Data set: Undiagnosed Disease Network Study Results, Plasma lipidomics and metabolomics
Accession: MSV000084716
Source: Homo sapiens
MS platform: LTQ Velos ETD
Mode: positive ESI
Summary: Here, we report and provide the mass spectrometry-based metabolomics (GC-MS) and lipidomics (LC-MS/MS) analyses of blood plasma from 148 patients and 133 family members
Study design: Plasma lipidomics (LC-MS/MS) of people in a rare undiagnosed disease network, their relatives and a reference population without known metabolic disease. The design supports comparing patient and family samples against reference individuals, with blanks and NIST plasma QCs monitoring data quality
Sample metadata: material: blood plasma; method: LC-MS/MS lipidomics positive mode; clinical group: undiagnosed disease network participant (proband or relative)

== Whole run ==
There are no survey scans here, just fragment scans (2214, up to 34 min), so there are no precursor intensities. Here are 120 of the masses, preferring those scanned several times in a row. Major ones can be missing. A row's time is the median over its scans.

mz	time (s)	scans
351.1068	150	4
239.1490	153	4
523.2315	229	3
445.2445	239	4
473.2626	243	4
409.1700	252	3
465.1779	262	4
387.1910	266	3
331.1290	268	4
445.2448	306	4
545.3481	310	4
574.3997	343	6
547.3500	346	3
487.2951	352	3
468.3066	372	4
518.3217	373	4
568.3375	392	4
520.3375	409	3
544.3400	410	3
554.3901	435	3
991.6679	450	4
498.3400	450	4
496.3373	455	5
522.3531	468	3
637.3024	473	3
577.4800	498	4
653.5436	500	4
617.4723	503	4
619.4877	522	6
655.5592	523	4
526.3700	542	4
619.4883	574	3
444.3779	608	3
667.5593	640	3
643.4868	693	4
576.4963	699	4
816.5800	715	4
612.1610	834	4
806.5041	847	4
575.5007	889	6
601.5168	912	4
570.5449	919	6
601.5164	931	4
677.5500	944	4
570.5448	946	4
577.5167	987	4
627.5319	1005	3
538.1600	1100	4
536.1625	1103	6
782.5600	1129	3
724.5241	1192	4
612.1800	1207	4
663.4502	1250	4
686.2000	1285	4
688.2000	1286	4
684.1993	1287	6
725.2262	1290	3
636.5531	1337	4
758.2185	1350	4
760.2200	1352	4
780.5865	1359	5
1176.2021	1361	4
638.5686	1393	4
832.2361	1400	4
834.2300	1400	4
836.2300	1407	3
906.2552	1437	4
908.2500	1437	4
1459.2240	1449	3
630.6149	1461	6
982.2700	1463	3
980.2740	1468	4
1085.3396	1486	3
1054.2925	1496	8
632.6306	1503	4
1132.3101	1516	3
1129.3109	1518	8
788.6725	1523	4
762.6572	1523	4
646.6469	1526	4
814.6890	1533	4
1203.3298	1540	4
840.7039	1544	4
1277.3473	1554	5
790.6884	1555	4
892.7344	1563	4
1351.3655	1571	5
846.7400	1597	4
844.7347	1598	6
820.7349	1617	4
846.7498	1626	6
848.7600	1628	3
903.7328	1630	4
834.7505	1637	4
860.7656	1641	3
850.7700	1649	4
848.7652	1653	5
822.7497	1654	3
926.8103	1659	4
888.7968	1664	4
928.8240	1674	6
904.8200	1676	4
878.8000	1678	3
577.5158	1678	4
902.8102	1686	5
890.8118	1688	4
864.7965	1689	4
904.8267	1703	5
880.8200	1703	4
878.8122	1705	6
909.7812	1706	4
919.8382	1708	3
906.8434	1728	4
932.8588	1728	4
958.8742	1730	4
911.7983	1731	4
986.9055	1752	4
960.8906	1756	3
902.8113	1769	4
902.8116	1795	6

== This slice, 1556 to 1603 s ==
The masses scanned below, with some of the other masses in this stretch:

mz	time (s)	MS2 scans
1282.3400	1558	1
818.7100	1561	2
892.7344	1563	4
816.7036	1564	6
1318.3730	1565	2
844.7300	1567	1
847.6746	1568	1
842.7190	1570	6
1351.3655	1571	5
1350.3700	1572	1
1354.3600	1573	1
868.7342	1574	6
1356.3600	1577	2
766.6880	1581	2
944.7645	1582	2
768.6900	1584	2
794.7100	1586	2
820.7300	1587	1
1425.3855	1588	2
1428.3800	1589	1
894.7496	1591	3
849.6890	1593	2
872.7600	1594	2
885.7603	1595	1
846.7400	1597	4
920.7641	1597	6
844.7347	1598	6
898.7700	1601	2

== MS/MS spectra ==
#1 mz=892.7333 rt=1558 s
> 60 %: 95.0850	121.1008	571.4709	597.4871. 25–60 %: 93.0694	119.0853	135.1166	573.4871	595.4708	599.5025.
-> [M+NH4]+ of TG 54:8, C57H94O6 (rule-based lipid annotation).
Annotated peaks:
599.5025: C39H67O4+
597.4871: C39H65O4+
595.4708: C39H63O4+
573.4871: C37H65O4+
571.4709: C37H63O4+
135.1166: C10H15+
121.1008: C9H13+
119.0853: C9H11+
95.0850: C7H11+
93.0694: C7H9+

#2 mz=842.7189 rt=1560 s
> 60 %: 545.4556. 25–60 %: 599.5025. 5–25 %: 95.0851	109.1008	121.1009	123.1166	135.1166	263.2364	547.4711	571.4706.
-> Lipid: TG 50:5 (C53H92O6, [M+NH4]+).
Annotated peaks:
599.5025: C39H67O4+
571.4706: C37H63O4+
547.4711: C35H63O4+
545.4556: C35H61O4+
263.2364: C18H31O+
135.1166: C10H15+
123.1166: C9H15+
121.1009: C9H13+
109.1008: C8H13+
95.0851: C7H11+

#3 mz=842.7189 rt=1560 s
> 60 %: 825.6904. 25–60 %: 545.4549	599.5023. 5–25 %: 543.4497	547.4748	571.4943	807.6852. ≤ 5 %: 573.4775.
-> Lipid: TG 50:5 (C53H92O6, [M+NH4]+). Only the total of carbons and double bonds is known.
Annotated peaks:
807.6852: C53H91O5+ loss of H2O + NH3
599.5023: C39H67O4+
571.4943: C37H65NO3+•
545.4549: C35H61O4+

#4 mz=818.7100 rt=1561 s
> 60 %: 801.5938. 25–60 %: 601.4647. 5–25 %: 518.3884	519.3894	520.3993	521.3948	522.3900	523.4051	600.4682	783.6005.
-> Best ion formula, uncertain: C51H94NO6+. The selected precursor is its M+2 isotope peak.

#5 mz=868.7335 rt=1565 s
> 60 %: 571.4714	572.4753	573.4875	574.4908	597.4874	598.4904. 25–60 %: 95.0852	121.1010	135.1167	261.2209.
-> triacylglycerol; TG 52:6; C55H94O6; [M+NH4]+.
Annotated peaks:
597.4874: C39H65O4+
573.4875: C37H65O4+
571.4714: C37H63O4+
261.2209: C18H29O+
135.1167: C10H15+
121.1010: C9H13+
95.0852: C7H11+

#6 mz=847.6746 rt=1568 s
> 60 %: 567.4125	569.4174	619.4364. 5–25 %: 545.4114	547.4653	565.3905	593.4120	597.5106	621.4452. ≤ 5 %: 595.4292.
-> Appears at about the same time as scan 2, and the two masses fit one molecule, C53H92O6, as [M+NH4]+ there and [M+Na]+ here. So this ion is probably C53H92NaO6+.

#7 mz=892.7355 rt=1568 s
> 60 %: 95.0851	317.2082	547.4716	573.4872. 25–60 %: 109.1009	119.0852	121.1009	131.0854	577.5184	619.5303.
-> The ion is C57H98NO6+. Estimated probability 1.00.
Annotated peaks:
577.5184: C37H69O4+
573.4872: C37H65O4+
547.4716: C35H63O4+
131.0854: C10H11+
121.1009: C9H13+
119.0852: C9H11+
109.1009: C8H13+
95.0851: C7H11+

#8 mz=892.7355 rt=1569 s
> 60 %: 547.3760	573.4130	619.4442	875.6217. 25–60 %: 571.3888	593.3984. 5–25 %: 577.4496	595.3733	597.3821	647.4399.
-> Best ion formula, uncertain: C57H98NO6+. This scan alone may not settle the call. Some main peaks are unassigned, so the spectrum may be mixed.

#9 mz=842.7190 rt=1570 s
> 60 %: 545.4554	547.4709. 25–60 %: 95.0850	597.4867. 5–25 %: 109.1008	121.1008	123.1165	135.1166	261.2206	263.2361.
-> [M+NH4]+ of TG 50:5, C53H92O6 (rule-based lipid annotation). Sum composition; the individual chains are not resolved.
Annotated peaks:
597.4867: C39H65O4+
547.4709: C35H63O4+
545.4554: C35H61O4+
263.2361: C18H31O+
261.2206: C18H29O+
135.1166: C10H15+
123.1165: C9H15+
121.1008: C9H13+
109.1008: C8H13+
95.0850: C7H11+

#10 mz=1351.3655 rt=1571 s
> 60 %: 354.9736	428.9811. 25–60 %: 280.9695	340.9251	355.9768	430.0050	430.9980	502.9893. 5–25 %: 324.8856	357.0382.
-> Reads as siloxane background ion. This scan alone may not settle the call. Estimated probability 0.93.

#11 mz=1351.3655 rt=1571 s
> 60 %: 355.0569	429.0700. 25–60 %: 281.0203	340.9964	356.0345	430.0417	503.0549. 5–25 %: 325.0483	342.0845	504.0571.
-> Reads as siloxane background ion. This scan alone may not settle the call. Estimated probability 0.93.

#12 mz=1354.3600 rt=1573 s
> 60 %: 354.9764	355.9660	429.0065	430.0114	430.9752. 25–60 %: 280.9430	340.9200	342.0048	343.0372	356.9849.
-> Reads as siloxane background ion. This scan alone may not settle the call. Estimated probability 0.93.

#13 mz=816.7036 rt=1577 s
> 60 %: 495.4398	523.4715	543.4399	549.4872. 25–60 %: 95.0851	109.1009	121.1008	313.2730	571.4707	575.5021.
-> Lipid: TG 48:4 (C51H90O6, [M+NH4]+). Sum composition; the individual chains are not resolved.
Annotated peaks:
575.5021: C37H67O4+
571.4707: C37H63O4+
549.4872: C35H65O4+
543.4399: C35H59O4+
523.4715: C33H63O4+
495.4398: C31H59O4+
313.2730: C19H37O3+
121.1008: C9H13+
109.1009: C8H13+
95.0851: C7H11+

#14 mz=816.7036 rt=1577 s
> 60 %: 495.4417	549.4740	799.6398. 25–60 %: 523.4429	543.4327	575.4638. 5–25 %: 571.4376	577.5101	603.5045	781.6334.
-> Best ion formula, uncertain: C51H94NO6+.

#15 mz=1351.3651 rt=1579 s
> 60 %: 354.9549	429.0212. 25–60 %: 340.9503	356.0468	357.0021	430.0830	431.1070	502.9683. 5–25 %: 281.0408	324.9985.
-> Reads as siloxane background ion. This scan alone may not settle the call. Estimated probability 0.93.

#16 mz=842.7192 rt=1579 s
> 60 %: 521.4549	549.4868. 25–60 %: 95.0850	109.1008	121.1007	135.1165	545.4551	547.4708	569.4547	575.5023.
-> Level 3: TG 50:5 | C53H92O6 | [M+NH4]+.
Annotated peaks:
575.5023: C37H67O4+
569.4547: C37H61O4+
549.4868: C35H65O4+
547.4708: C35H63O4+
545.4551: C35H61O4+
521.4549: C33H61O4+
135.1165: C10H15+
121.1007: C9H13+
109.1008: C8H13+
95.0850: C7H11+

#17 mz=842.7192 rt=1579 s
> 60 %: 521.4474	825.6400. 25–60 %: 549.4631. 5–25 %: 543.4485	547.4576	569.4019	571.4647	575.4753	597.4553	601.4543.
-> Best ion formula, uncertain: C53H96NO6+. Some main peaks are unassigned, so the spectrum may be mixed.

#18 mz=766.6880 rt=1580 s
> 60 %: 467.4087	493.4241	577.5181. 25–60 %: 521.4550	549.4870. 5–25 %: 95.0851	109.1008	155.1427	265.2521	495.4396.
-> [M+NH4]+ of TG 44:1, C47H88O6 (rule-based lipid annotation).
Annotated peaks:
577.5181: C37H69O4+ loss of C10H23NO2
549.4870: C35H65O4+
521.4550: C33H61O4+
495.4396: C31H59O4+
493.4241: C31H57O4+
467.4087: C29H55O4+
265.2521: C18H33O+
155.1427: C10H19O+
109.1008: C8H13+
95.0851: C7H11+

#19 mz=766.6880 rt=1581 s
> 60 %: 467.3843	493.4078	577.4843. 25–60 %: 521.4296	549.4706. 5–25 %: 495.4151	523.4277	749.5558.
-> Best ion formula, uncertain: C47H92NO6+. Some main peaks are unassigned, so the spectrum may be mixed.

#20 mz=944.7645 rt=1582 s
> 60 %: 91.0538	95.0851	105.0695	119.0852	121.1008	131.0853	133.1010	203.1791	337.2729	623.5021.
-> Level 3: TG 58:10 | C61H98O6 | [M+NH4]+. Sum composition; the individual chains are not resolved.
Annotated peaks:
623.5021: C41H67O4+
337.2729: C21H37O3+
203.1791: C15H23+
133.1010: C10H13+
131.0853: C10H11+
121.1008: C9H13+
119.0852: C9H11+
105.0695: C8H9+
95.0851: C7H11+
91.0538: C7H7+

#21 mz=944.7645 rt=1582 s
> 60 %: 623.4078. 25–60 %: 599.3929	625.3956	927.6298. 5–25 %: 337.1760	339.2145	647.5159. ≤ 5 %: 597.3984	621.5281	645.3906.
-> Best ion formula, uncertain: C61H102NO6+. Some main peaks are unassigned, so the spectrum may be mixed.

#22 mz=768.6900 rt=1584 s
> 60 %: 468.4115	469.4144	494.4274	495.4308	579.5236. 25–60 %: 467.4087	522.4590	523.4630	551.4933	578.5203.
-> No confident match or formula.

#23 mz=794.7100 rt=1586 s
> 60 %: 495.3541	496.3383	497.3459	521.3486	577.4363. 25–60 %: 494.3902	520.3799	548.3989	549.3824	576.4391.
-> Best ion formula, uncertain: C49H94NO6+. The selected precursor is its M+2 isotope peak.

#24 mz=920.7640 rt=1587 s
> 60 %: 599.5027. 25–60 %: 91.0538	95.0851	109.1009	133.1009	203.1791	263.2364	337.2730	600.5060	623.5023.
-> [M+NH4]+ of TG 56:8, C59H98O6 (rule-based lipid annotation). Only the total of carbons and double bonds is known.
Annotated peaks:
623.5023: C41H67O4+
599.5027: C39H67O4+
337.2730: C21H37O3+
263.2364: C18H31O+
203.1791: C15H23+
133.1009: C10H13+
109.1009: C8H13+
95.0851: C7H11+
91.0538: C7H7+

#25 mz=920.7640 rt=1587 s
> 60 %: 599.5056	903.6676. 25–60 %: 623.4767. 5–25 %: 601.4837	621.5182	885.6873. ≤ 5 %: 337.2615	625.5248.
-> Best ion formula, uncertain: C59H102NO6+. This scan alone may not settle the call. Some main peaks are unassigned, so the spectrum may be mixed.

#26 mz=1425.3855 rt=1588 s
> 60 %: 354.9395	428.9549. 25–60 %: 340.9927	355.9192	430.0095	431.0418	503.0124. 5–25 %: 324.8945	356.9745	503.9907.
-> Reads as siloxane background ion. This scan alone may not settle the call. Estimated probability 0.93.

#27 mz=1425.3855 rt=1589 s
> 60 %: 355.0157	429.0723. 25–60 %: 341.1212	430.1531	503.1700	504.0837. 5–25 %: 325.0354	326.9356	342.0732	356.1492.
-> Reads as siloxane background ion. This scan alone may not settle the call. Estimated probability 0.93.

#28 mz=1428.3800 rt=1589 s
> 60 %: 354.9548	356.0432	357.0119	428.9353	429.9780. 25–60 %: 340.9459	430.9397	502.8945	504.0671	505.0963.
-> Reads as siloxane background ion. This scan alone may not settle the call. Estimated probability 0.93.

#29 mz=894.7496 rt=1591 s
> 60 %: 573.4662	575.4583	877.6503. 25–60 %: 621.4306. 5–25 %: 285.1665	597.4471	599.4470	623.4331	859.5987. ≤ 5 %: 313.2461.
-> Best ion formula, uncertain: C57H100NO6+. Some main peaks are unassigned, so the spectrum may be mixed.

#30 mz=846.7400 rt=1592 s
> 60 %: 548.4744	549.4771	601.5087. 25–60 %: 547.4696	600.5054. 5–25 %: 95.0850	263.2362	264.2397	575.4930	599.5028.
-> The ion is C53H98NO6+. The selected precursor is its M+2 isotope peak.

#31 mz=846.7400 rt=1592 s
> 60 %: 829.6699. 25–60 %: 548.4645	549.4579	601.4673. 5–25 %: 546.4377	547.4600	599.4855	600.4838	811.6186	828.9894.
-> Best ion formula, uncertain: C53H98NO6+. The selected precursor is its M+2 isotope peak.

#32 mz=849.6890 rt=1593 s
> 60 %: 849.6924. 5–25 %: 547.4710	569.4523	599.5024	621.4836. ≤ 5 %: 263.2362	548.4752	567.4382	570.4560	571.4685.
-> Best ion formula, uncertain: C53H94NaO6+.
Annotated peaks:
849.6924: precursor
621.4836: C39H66NaO4+
599.5024: C39H67O4+
569.4523: C35H62NaO4+
547.4710: C35H63O4+
263.2362: C18H31O+

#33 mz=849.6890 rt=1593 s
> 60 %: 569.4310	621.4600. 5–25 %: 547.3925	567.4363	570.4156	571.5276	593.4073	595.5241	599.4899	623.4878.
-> The ion is C53H94NaO6+. This scan alone may not settle the call.

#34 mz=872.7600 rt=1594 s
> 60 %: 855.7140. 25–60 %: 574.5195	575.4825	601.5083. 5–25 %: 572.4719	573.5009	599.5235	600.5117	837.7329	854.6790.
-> Best ion formula, uncertain: C55H100NO6+. The selected precursor is its M+2 isotope peak.

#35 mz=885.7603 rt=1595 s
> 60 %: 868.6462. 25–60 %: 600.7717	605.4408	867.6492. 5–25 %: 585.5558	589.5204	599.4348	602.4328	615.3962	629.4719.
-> Best ion formula, uncertain: C55H101N2O6+. Another ion of the same compound would help confirm this.

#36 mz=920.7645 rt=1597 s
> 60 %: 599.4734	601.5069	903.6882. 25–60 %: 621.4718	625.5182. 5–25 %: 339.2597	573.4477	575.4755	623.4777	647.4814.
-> Best ion formula, uncertain: C59H102NO6+. Some main peaks are unassigned, so the spectrum may be mixed.

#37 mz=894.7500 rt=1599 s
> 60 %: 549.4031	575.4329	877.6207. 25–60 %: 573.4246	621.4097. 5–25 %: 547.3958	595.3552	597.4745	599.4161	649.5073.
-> Best ion formula, uncertain: C57H100NO6+.

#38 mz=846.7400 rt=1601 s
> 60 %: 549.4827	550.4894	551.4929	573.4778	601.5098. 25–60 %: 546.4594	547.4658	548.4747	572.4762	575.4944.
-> The ion is C53H98NO6+. The selected precursor is its M+2 isotope peak.

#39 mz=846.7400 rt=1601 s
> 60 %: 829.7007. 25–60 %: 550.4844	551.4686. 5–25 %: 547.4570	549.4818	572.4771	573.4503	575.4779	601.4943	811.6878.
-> Best ion formula, uncertain: C53H98NO6+. The selected precursor is its M+2 isotope peak.

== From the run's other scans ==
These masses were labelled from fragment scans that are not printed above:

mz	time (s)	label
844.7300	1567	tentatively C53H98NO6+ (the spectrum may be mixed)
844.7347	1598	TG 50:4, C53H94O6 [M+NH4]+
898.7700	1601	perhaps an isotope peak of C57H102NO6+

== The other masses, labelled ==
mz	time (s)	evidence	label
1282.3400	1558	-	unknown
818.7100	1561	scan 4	perhaps an isotope peak of C51H94NO6+
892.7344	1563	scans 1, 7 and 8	TG 54:8, C57H94O6 [M+NH4]+
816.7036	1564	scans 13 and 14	TG 48:4, C51H90O6 [M+NH4]+
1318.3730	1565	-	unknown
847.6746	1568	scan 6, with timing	probably [M+Na]+ of the molecule that gives 842.7190 (TG 50:5)
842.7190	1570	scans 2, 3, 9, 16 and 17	TG 50:5, C53H92O6 [M+NH4]+
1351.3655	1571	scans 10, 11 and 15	probably a siloxane background ion
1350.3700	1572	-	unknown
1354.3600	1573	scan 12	probably a siloxane background ion
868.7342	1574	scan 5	TG 52:6, C55H94O6 [M+NH4]+
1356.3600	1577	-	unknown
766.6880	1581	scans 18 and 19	TG 44:1, C47H88O6 [M+NH4]+
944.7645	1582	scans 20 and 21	TG 58:10, C61H98O6 [M+NH4]+
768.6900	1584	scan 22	unknown
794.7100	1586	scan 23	perhaps an isotope peak of C49H94NO6+
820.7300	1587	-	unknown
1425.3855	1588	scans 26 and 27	probably a siloxane background ion
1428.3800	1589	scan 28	probably a siloxane background ion
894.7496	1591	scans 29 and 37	tentatively C57H100NO6+ (the spectrum may be mixed)
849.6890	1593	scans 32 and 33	tentatively C53H94NaO6+
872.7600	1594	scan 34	perhaps an isotope peak of C55H100NO6+
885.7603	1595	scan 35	tentatively C55H101N2O6+
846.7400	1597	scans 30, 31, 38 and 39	perhaps an isotope peak of C53H98NO6+
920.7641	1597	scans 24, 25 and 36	TG 56:8, C59H98O6 [M+NH4]+

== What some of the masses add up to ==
- At 1570 s, 2 masses probably come from one molecule, TG 50:5 (C53H92O6): 842.7190 [M+NH4]+ and 847.6746 [M+Na]+.